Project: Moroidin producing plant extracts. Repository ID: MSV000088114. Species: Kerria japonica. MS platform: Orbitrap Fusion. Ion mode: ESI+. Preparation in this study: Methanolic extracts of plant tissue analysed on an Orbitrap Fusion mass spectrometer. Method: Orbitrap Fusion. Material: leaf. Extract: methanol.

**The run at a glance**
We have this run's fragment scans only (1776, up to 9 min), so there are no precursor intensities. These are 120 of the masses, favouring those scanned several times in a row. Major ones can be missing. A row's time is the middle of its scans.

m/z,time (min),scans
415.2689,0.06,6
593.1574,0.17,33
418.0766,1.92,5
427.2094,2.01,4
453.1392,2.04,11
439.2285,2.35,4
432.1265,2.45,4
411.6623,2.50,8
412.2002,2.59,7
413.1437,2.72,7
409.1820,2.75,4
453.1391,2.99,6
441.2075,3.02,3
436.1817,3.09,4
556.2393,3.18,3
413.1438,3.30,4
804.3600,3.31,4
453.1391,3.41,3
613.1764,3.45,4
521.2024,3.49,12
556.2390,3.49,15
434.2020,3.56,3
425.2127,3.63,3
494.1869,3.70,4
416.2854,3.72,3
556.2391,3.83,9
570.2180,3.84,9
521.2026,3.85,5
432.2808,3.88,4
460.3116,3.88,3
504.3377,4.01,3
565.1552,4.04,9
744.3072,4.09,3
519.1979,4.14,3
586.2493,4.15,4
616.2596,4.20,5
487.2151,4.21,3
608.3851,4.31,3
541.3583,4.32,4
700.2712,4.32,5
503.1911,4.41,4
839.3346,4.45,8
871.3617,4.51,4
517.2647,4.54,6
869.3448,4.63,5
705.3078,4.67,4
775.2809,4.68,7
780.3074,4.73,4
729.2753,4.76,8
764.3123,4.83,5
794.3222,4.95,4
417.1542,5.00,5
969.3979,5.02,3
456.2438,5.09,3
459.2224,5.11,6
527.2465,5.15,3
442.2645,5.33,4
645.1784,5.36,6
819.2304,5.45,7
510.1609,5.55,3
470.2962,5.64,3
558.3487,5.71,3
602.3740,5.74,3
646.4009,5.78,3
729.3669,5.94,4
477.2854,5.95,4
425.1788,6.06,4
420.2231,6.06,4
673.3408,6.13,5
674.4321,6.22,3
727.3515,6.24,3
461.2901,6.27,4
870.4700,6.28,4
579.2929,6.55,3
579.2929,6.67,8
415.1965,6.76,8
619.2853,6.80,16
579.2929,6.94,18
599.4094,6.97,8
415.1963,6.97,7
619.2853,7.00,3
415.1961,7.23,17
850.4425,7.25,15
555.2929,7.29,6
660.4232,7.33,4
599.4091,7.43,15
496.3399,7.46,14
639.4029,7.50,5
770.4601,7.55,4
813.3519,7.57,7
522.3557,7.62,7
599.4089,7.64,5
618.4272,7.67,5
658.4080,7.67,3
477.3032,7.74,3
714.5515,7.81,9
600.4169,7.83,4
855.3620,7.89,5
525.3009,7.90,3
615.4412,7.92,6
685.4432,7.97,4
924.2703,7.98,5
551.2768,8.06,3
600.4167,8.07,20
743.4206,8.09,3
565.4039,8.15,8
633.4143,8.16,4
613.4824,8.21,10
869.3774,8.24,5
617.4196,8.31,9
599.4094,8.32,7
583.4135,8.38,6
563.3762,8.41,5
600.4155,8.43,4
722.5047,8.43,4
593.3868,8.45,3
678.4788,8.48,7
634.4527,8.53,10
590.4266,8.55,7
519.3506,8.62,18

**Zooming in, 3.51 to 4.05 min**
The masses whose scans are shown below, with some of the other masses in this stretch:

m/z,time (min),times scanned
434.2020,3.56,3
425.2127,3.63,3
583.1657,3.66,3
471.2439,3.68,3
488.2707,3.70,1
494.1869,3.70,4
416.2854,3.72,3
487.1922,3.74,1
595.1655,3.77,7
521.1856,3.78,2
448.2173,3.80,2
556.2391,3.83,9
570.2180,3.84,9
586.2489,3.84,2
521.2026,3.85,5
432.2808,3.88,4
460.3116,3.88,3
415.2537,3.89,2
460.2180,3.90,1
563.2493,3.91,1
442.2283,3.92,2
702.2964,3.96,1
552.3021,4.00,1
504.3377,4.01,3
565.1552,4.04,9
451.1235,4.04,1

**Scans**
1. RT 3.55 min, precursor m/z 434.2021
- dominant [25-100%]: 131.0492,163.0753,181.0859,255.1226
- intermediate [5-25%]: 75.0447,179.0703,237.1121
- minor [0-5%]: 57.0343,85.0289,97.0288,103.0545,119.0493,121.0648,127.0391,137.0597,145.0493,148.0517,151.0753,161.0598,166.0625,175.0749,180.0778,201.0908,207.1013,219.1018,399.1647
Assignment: [M+NH4]+ of C19H28O10; a weak lead is COc1cc(C=CCO)ccc1OC(CO)COC1OC(CO)C(O)C(O)C1O or something close to it.
Peaks:
- m/z 57.0343 C3H5O+
- m/z 75.0447 C3H7O2+
- m/z 85.0289 C4H5O2+
- m/z 131.0492 C9H7O+
- m/z 137.0597 C8H9O2+
- m/z 151.0753 C9H11O2+
- m/z 163.0753 C10H11O2+
- m/z 179.0703 C10H11O3+
- m/z 181.0859 C10H13O3+
- m/z 237.1121 C13H17O4+ (loss of C6H15NO6)
- m/z 255.1226 C13H19O5+ (loss of C6H13NO5)
Candidates for C19H28O10 [M+NH4]+, with the chance of each:
- 28% COc1cc(C=CCO)ccc1OC(CO)COC1OC(CO)C(O)C(O)C1O
- 13% COc1cc(C=CCOC(CO)COC2OC(CO)C(O)C(O)C2O)ccc1O
- 59% none of these

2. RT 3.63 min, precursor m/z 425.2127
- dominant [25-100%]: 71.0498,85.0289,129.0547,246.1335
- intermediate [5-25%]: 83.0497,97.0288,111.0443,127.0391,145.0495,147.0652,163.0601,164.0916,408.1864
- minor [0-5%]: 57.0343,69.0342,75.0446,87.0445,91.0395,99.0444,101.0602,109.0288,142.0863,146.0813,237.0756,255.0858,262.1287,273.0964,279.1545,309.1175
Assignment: Likely formula C17H29NO10 ([M+NH4]+, ion C17H33N2O10+). Class: Organooxygen compounds.
Peaks:
- m/z 57.0343 C3H5O+
- m/z 71.0498 C4H7O+
- m/z 83.0497 C5H7O+
- m/z 85.0289 C4H5O2+
- m/z 97.0288 C5H5O2+
- m/z 111.0443 C6H7O2+
- m/z 127.0391 C6H7O3+
- m/z 129.0547 C6H9O3+
- m/z 145.0495 C6H9O4+
- m/z 147.0652 C6H11O4+
- m/z 163.0601 C6H11O5+
- m/z 164.0916 C6H14NO4+
- m/z 246.1335 C11H20NO5+ (loss of C6H13NO5)
- m/z 408.1864 C17H30NO10+ (loss of NH3)

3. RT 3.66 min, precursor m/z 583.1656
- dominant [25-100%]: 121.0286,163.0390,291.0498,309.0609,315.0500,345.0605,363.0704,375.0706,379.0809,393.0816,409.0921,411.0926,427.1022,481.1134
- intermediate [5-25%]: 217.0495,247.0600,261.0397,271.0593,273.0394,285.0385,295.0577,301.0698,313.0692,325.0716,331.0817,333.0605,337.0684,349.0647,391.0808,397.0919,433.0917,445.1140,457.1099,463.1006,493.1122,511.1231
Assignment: Likely formula C26H30O15 ([M+H]+, ion C26H31O15+).
Peaks:
- m/z 121.0286 C7H5O2+
- m/z 163.0390 C9H7O3+
- m/z 217.0495 C12H9O4+
- m/z 247.0600 C13H11O5+
- m/z 261.0397 C13H9O6+
- m/z 273.0394 C14H9O6+
- m/z 291.0498 C14H11O7+
- m/z 309.0609 C14H13O8+
- m/z 315.0500 C16H11O7+
- m/z 325.0716 C18H13O6+
- m/z 331.0817 C17H15O7+
- m/z 333.0605 C16H13O8+
- m/z 345.0605 C17H13O8+
- m/z 363.0704 C17H15O9+
- m/z 375.0706 C18H15O9+
- m/z 393.0816 C18H17O10+ (loss of C8H14O5)
- m/z 411.0926 C18H19O11+ (loss of C8H12O4)
- m/z 433.0917 C24H17O8+
- m/z 445.1140 C22H21O10+ (loss of C4H10O5)
- m/z 481.1134 C25H21O10+
- m/z 493.1122 C26H21O10+
- m/z 511.1231 C26H23O11+
Candidates for C26H30O15 [M+H]+, with the chance of each:
- 13% O=C(CC(=O)c1c(O)c(C2OCC(O)C(O)C2O)c(O)c(C2OC(CO)C(O)C(O)C2O)c1O)c1ccc(O)cc1
- 87% none of these

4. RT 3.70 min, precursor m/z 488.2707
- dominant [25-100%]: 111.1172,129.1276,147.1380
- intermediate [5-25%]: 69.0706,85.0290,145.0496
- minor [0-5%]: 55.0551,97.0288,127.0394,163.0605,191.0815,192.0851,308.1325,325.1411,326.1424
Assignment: Likely formula C20H38O12 ([M+NH4]+, ion C20H42NO12+). Class: Fatty Acyls.
Peaks:
- m/z 69.0706 C5H9+
- m/z 85.0290 C4H5O2+
- m/z 111.1172 C8H15+
- m/z 127.0394 C6H7O3+
- m/z 129.1276 C8H17O+
- m/z 145.0496 C6H9O4+
- m/z 147.1380 C8H19O2+
- m/z 163.0605 C6H11O5+
Candidates for C20H38O12 [M+NH4]+, with the chance of each:
- 25% CC(C)CCC(O)CCOC1OC(CO)C(O)C(O)C1OC1OC(CO)C(O)C(O)C1O
- 75% none of these

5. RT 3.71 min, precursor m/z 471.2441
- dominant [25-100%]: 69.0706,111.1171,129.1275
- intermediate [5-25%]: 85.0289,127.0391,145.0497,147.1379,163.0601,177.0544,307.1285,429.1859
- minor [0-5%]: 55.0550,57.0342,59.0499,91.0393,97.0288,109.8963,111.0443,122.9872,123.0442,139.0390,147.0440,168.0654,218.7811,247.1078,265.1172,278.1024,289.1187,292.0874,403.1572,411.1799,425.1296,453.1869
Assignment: Appears at about the same time as scan 4, and the two masses fit one molecule, C20H38O12, as [M+NH4]+ there and [M+H]+ here. [M+H]+ of C20H38O12; probably CC(C)CCC(O)CCOC1OC(CO)C(O)C(O)C1OC1OC(CO)C(O)C(O)C1O or a near isomer. Class: Fatty Acyls.
Peaks:
- m/z 69.0706 C5H9+
- m/z 85.0289 C4H5O2+
- m/z 111.1171 C8H15+
- m/z 127.0391 C6H7O3+
- m/z 129.1275 C8H17O+
- m/z 139.0390 C7H7O3+
- m/z 145.0497 C6H9O4+
- m/z 147.0440 C9H7O2+
- m/z 147.1379 C8H19O2+
- m/z 163.0601 C6H11O5+
- m/z 177.0544 C10H9O3+

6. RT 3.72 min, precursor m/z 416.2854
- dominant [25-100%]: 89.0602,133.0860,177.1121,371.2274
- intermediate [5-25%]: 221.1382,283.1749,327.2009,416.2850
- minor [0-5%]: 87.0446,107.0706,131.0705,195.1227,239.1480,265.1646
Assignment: Likely formula C18H38O9 ([M+NH4]+, ion C18H42NO9+). Class: Organooxygen compounds.
Peaks:
- m/z 89.0602 C4H9O2+
- m/z 133.0860 C6H13O3+
- m/z 177.1121 C8H17O4+
- m/z 221.1382 C10H21O5+
- m/z 283.1749 C12H27O7+ (loss of C6H15NO2)
- m/z 327.2009 C14H31O8+ (loss of C4H11NO)
- m/z 371.2274 C16H35O9+ (loss of C2H7N)
- m/z 416.2850 precursor
Candidates for C18H38O9 [M+NH4]+, with the chance of each:
- 41% 3,6,9,12,15,18,21,24-octaoxahexacosan-1-ol, CCOCCOCCOCCOCCOCCOCCOCCOCCO
- 59% none of these

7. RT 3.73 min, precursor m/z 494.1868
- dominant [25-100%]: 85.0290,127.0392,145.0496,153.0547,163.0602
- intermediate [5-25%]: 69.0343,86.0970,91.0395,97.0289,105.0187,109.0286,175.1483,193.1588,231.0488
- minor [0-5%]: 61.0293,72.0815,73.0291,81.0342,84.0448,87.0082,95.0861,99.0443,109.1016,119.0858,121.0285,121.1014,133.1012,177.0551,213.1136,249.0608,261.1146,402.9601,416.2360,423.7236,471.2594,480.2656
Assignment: Likely formula C20H28O13 ([M+NH4]+, ion C20H32NO13+).
Peaks:
- m/z 69.0343 C4H5O+
- m/z 73.0291 C3H5O2+
- m/z 85.0290 C4H5O2+
- m/z 91.0395 C3H7O3+
- m/z 97.0289 C5H5O2+
- m/z 105.0187 C3H5O4+
- m/z 109.0286 C6H5O2+
- m/z 121.0285 C7H5O2+
- m/z 127.0392 C6H7O3+
- m/z 145.0496 C6H9O4+
- m/z 153.0547 C8H9O3+
- m/z 163.0602 C6H11O5+
- m/z 175.1483 C13H19+
- m/z 193.1588 C13H21O+
Candidates for C20H28O13 [M+NH4]+, with the chance of each:
- 9% COC(=O)c1ccc(OC2OC(CO)C(O)C(O)C2OC2OC(CO)C(O)C(O)C2O)cc1
- 7% COC(=O)c1ccc(OC2OC(CO)C(OC3OC(CO)C(O)C(O)C3O)C(O)C2O)cc1
- 7% COC(=O)c1ccccc1OC1OC(COC2OC(CO)C(O)C(O)C2O)C(O)C(O)C1O (in silico)
- 4% COC(=O)c1ccccc1OC1OC(CO)C(O)C(O)C1OC1OC(CO)C(O)C(O)C1O
- 3% COC(=O)c1ccccc1OC1OC(CO)C(OC2OC(CO)C(O)C(O)C2O)C(O)C1O
- 70% none of these

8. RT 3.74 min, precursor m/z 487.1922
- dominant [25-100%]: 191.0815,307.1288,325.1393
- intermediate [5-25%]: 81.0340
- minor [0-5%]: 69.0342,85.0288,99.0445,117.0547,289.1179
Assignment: The ion is C21H31N2O11+.
Peaks:
- m/z 81.0340 C5H5O+
- m/z 191.0815 C10H11N2O2+
- m/z 307.1288 C15H19N2O5+ (loss of C6H12O6)
- m/z 325.1393 C15H21N2O6+ (loss of C6H10O5)

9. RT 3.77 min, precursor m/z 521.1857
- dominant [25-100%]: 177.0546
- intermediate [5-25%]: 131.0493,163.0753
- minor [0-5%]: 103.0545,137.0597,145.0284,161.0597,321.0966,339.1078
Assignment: Likely formula C22H32O14 ([M+H]+, ion C22H33O14+).
Peaks:
- m/z 131.0493 C9H7O+
- m/z 145.0284 C9H5O2+
- m/z 161.0597 C10H9O2+
- m/z 163.0753 C10H11O2+
- m/z 177.0546 C10H9O3+
Candidates for C22H32O14 [M+H]+, with the chance of each:
- 11% COc1cc(C=CC(=O)OCC2OC(OCC(O)C(O)C(O)C(O)CO)C(O)C(O)C2O)ccc1O (in silico)
- 89% none of these

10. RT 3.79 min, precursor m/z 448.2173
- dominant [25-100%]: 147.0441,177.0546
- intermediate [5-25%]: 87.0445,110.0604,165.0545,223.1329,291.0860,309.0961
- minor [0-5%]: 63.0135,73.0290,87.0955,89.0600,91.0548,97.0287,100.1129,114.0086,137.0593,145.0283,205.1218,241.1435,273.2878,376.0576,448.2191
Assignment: By mass alone: 110.0604 C6H8NO+, 87.0445 C4H7O2+.

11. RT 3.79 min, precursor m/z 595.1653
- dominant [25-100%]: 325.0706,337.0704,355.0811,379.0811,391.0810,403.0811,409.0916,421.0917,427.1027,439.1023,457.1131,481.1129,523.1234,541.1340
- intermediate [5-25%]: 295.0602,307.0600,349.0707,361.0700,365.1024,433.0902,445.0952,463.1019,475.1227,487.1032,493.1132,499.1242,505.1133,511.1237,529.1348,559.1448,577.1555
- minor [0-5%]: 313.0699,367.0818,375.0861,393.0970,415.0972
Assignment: Vicenin 2, C27H30O15, [M+H]+, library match (level 2). SMILES O=c1cc(-c2ccc(O)cc2)oc2c(C3OC(CO)C(O)C(O)C3O)c(O)c(C3OC(CO)C(O)C(O)C3O)c(O)c12. (Flavonoids).
Peaks:
- m/z 295.0602 C17H11O5+
- m/z 307.0600 C18H11O5+
- m/z 325.0706 C18H13O6+
- m/z 337.0704 C19H13O6+
- m/z 355.0811 C19H15O7+
- m/z 365.1024 C21H17O6+
- m/z 367.0818 C20H15O7+
- m/z 427.1027 C22H19O9+ (loss of C5H12O6)
- m/z 457.1131 C23H21O10+ (loss of C4H10O5)
- m/z 463.1019 C25H19O9+
- m/z 481.1129 C25H21O10+
- m/z 493.1132 C26H21O10+
- m/z 499.1242 C25H23O11+
- m/z 505.1133 C27H21O10+
- m/z 511.1237 C26H23O11+
- m/z 523.1234 C27H23O11+
- m/z 541.1340 C27H25O12+ (loss of 3 H2O)
- m/z 559.1448 C27H27O13+ (loss of 2 H2O)

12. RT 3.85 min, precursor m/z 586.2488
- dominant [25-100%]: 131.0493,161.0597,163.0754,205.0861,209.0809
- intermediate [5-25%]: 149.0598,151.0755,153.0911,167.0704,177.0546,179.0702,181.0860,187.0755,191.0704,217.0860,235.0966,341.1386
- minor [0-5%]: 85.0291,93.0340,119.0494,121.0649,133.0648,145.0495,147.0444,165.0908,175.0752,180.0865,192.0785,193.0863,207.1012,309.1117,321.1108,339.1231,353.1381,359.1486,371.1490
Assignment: [M+NH4]+ of C27H36O13; a weak lead is COc1cc(C=CCO)ccc1OC(CO)C(OC1OC(CO)C(O)C(O)C1O)c1cc(OC)c(O)c(OC)c1 or something close to it.
Peaks:
- m/z 131.0493 C9H7O+
- m/z 149.0598 C9H9O2+
- m/z 151.0755 C9H11O2+
- m/z 153.0911 C9H13O2+
- m/z 161.0597 C10H9O2+
- m/z 163.0754 C10H11O2+
- m/z 167.0704 C9H11O3+
- m/z 177.0546 C10H9O3+
- m/z 179.0702 C10H11O3+
- m/z 181.0860 C10H13O3+
- m/z 187.0755 C12H11O2+
- m/z 191.0704 C11H11O3+
- m/z 205.0861 C12H13O3+
- m/z 209.0809 C11H13O4+
- m/z 217.0860 C13H13O3+
- m/z 235.0966 C13H15O4+
Candidates for C27H36O13 [M+NH4]+, with the chance of each:
- 15% COc1cc(C=CCO)ccc1OC(CO)C(OC1OC(CO)C(O)C(O)C1O)c1cc(OC)c(O)c(OC)c1
- 7% COc1cc(C=CCO)ccc1OC(CO)C(O)c1cc(OC)c(OC2OC(CO)C(O)C(O)C2O)c(OC)c1
- 4% Guaiacylglycerol beta-sinapyl ether 7-O-glucoside, COc1cc(C(OC2OC(CO)C(O)C(O)C2O)C(CO)Oc2c(OC)cc(C=CCO)cc2OC)ccc1O
- 3% Citrusin B, COc1cc(C(O)C(CO)Oc2c(OC)cc(C=CCO)cc2OC)ccc1OC1OC(CO)C(O)C(O)C1O
- 71% none of these

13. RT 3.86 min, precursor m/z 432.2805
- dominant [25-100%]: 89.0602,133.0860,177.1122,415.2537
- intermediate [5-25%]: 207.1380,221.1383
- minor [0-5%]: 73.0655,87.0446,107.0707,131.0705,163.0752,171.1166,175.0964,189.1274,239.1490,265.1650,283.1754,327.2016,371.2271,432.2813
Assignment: [M+NH4]+ of C18H38O10, probably Nonaethylene glycol, OCCOCCOCCOCCOCCOCCOCCOCCOCCO. Class: Organooxygen compounds.
Peaks:
- m/z 87.0446 C4H7O2+
- m/z 89.0602 C4H9O2+ (piece *CCOCCO)
- m/z 133.0860 C6H13O3+ (piece *CCOCCOCCO)
- m/z 177.1122 C8H17O4+ (piece *CCOCCOCCOCCO)
- m/z 207.1380 C13H19O2+
- m/z 221.1383 C10H21O5+ (piece *CCOCCOCCOCCOCCO)
- m/z 415.2537 C18H39O10+ (loss of NH3)
- m/z 432.2813 precursor
Candidates for C18H38O10 [M+NH4]+, with the chance of each:
- 88% Nonaethylene glycol, OCCOCCOCCOCCOCCOCCOCCOCCOCCO
- 12% none of these

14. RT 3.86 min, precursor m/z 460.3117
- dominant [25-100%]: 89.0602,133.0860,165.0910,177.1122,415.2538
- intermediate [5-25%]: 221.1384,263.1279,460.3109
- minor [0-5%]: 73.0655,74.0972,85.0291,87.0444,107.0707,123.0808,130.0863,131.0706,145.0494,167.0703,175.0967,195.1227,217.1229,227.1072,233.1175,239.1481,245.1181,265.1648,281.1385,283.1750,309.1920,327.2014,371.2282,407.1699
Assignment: Tentatively PEG-10EO, CCOCCOCCOCCOCCOCCOCCOCCOCCOCCO (C20H42O10, [M+NH4]+). Class: Organooxygen compounds.
Peaks:
- m/z 87.0444 C4H7O2+
- m/z 89.0602 C4H9O2+
- m/z 133.0860 C6H13O3+
- m/z 165.0910 C10H13O2+
- m/z 177.1122 C8H17O4+
- m/z 221.1384 C10H21O5+
- m/z 283.1750 C12H27O7+ (loss of C8H19NO3)
- m/z 327.2014 C14H31O8+ (loss of C6H15NO2)
- m/z 415.2538 C18H39O10+ (loss of C2H7N)
- m/z 460.3109 precursor
Candidates for C20H42O10 [M+NH4]+, with the chance of each:
- 51% PEG-10EO, CCOCCOCCOCCOCCOCCOCCOCCOCCOCCO
- 49% none of these

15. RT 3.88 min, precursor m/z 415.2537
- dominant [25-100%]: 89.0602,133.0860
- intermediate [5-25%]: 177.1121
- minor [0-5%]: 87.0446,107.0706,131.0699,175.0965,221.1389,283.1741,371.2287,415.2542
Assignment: Appears at about the same time as scan 13, and together they fit one molecule, C18H38O10, as [M+NH4]+ there and [M+H]+ here. Formula C18H38O10, ion [M+H]+. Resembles Nonaethylene glycol (OCCOCCOCCOCCOCCOCCOCCOCCOCCO) but not peak for peak; possibly an isomer. Belongs to Organic oxygen compounds > Organooxygen compounds.
Peaks:
- m/z 87.0446 C4H7O2+
- m/z 89.0602 C4H9O2+
- m/z 107.0706 C4H11O3+
- m/z 131.0699 C6H11O3+
- m/z 133.0860 C6H13O3+
- m/z 175.0965 C8H15O4+
- m/z 177.1121 C8H17O4+
- m/z 221.1389 C10H21O5+ (loss of C8H18O5)
- m/z 371.2287 C16H35O9+ (loss of C2H4O)
- m/z 415.2542 precursor

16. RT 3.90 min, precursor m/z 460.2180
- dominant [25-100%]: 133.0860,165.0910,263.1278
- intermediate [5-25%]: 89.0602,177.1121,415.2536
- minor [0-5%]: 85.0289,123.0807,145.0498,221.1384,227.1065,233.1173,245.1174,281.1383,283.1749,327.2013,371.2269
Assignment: Ion formula probably C21H34NO10+.
Peaks:
- m/z 89.0602 C4H9O2+
- m/z 133.0860 C6H13O3+
- m/z 165.0910 C10H13O2+
- m/z 177.1121 C8H17O4+
- m/z 263.1278 C15H19O4+ (loss of C6H15NO6)

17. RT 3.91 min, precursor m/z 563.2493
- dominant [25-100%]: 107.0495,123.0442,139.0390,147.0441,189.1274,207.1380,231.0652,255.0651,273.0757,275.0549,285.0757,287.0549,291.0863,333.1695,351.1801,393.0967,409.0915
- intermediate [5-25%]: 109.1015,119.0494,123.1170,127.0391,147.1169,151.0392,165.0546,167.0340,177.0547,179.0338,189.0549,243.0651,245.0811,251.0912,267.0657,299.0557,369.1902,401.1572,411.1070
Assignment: Tentative formulas, best first: C29H39O11+, score 0.81. If C29H39O11+: fragment formulas: 369.1902 C19H29O7+, 351.1801 C19H27O6+, 333.1695 C19H25O5+, 299.0557 C16H11O6+, 291.0863 C15H15O6+, 287.0549 C15H11O6+, 285.0757 C16H13O5+, 275.0549 C14H11O6+, 273.0757 C15H13O5+, 267.0657 C16H11O4+, 255.0651 C15H11O4+, 251.0912 C13H15O5+, 245.0811 C14H13O4+, 243.0651 C14H11O4+, 231.0652 C13H11O4+, 207.1380 C13H19O2+, 189.1274 C13H17O+, 189.0549 C11H9O3+, 179.0338 C9H7O4+, 177.0547 C10H9O3+, 167.0340 C8H7O4+, 165.0546 C9H9O3+, 151.0392 C8H7O3+, 147.1169 C11H15+, 147.0441 C9H7O2+, 139.0390 C7H7O3+, 127.0391 C6H7O3+, 123.1170 C9H15+, 123.0442 C7H7O2+, 119.0494 C8H7O+, 109.1015 C8H13+, 107.0495 C7H7O+.

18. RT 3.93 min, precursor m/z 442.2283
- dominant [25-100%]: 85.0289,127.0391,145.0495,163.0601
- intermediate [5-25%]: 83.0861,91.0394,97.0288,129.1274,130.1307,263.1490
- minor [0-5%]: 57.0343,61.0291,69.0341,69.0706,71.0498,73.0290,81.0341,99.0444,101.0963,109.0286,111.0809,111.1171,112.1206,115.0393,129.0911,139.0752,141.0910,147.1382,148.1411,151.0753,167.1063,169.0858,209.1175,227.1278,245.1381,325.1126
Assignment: Likely formula C18H32O11 ([M+NH4]+, ion C18H36NO11+). Class: Fatty Acyls.
Peaks:
- m/z 83.0861 C6H11+
- m/z 85.0289 C4H5O2+
- m/z 91.0394 C3H7O3+
- m/z 97.0288 C5H5O2+
- m/z 109.0286 C6H5O2+
- m/z 127.0391 C6H7O3+
- m/z 129.1274 C8H17O+
- m/z 145.0495 C6H9O4+
- m/z 163.0601 C6H11O5+
- m/z 263.1490 C12H23O6+ (loss of C6H13NO5)

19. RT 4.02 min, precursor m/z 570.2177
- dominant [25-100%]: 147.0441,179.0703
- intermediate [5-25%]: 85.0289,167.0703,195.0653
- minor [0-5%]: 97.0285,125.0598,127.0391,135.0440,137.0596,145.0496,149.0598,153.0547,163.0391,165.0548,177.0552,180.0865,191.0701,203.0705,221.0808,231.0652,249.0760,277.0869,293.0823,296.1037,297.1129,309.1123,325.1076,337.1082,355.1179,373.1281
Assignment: [M+NH4]+ of Prinsepiol-4-O-Beta-D-Glucopyranoside (C26H32O13); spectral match. COc1cc(C2OCC3(O)C(c4ccc(OC5OC(CO)C(O)C(O)C5O)c(OC)c4)OCC23O)ccc1O A positional isomer or stereoisomer could give the same spectrum. Class: Lignan glycosides.
Peaks:
- m/z 85.0289 C4H5O2+
- m/z 137.0596 C8H9O2+
- m/z 145.0496 C6H9O4+
- m/z 147.0441 C9H7O2+
- m/z 153.0547 C8H9O3+
- m/z 167.0703 C9H11O3+
- m/z 177.0552 C10H9O3+
- m/z 179.0703 C10H11O3+
- m/z 180.0865 C6H14NO5+
- m/z 191.0701 C11H11O3+
- m/z 195.0653 C10H11O4+
- m/z 203.0705 C12H11O3+
- m/z 221.0808 C12H13O4+
- m/z 231.0652 C13H11O4+
- m/z 249.0760 C13H13O5+
- m/z 297.1129 C18H17O4+
- m/z 309.1123 C19H17O4+
- m/z 373.1281 C20H21O7+ (loss of C6H15NO6)

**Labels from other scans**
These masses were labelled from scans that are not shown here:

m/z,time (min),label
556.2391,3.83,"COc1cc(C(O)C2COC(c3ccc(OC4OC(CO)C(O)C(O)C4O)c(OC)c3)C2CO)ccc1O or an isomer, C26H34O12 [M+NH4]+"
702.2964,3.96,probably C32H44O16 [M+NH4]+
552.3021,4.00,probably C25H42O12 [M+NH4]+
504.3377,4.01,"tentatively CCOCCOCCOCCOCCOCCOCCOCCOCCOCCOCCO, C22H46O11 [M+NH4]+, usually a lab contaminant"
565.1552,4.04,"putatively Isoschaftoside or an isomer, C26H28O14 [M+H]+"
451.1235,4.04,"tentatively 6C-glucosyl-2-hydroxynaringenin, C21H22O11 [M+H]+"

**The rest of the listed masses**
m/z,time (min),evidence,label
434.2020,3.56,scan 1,"tentatively COc1cc(C=CCO)ccc1OC(CO)COC1OC(CO)C(O)C(O)C1O or an isomer, C19H28O10 [M+NH4]+"
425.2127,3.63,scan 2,probably C17H29NO10 [M+NH4]+
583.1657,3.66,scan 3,probably C26H30O15 [M+H]+
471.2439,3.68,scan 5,"likely CC(C)CCC(O)CCOC1OC(CO)C(O)C(O)C1OC1OC(CO)C(O)C(O)C1O or an isomer, C20H38O12 [M+H]+"
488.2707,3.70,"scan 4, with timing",probably [M+NH4]+ of the molecule that gives 471.2439 (C20H38O12)
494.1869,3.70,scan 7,probably C20H28O13 [M+NH4]+
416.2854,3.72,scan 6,"probably C18H38O9 [M+NH4]+, in a PEG-type series, so probably a contaminant"
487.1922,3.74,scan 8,C21H31N2O11+
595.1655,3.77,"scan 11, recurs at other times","putatively Vicenin 2, C27H30O15 [M+H]+ (perhaps background, or a peak's tail)"
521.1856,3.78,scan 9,probably C22H32O14 [M+H]+
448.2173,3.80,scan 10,unknown
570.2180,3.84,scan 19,"putatively Prinsepiol-4-O-Beta-D-Glucopyranoside or an isomer, C26H32O13 [M+NH4]+"
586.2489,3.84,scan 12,"tentatively COc1cc(C=CCO)ccc1OC(CO)C(OC1OC(CO)C(O)C(O)C1O)c1cc(OC)c(O)c(OC)c1 or an isomer, C27H36O13 [M+NH4]+"
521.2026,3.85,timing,probably [M+H-H2O]+ of the molecule that gives 556.2391 (C26H34O12)
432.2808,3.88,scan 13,"likely Nonaethylene glycol, C18H38O10 [M+NH4]+, usually a lab contaminant"
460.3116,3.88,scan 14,"tentatively PEG-10EO, C20H42O10 [M+NH4]+, usually a lab contaminant"
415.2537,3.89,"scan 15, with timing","probably [M+H]+ of the molecule that gives 432.2808 (likely Nonaethylene glycol), usually a lab contaminant"
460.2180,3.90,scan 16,tentatively C21H34NO10+
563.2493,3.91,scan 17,unknown
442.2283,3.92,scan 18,probably C18H32O11 [M+NH4]+

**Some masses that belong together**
- At 3.68 min, 2 masses probably come from one molecule, likely CC(C)CCC(O)CCOC1OC(CO)C(O)C(O)C1OC1OC(CO)C(O)C(O)C1O or an isomer (C20H38O12): 471.2439 [M+H]+ and 488.2707 [M+NH4]+.
- At 3.83 min, 2 masses probably come from one molecule, COc1cc(C(O)C2COC(c3ccc(OC4OC(CO)C(O)C(O)C4O)c(OC)c3)C2CO)ccc1O or an isomer (C26H34O12): 556.2391 [M+NH4]+ and 521.2026 [M+H-H2O]+.
- At 3.88 min, 2 masses probably come from one molecule, likely Nonaethylene glycol (C18H38O10), usually a lab contaminant: 432.2808 [M+NH4]+ and 415.2537 [M+H]+.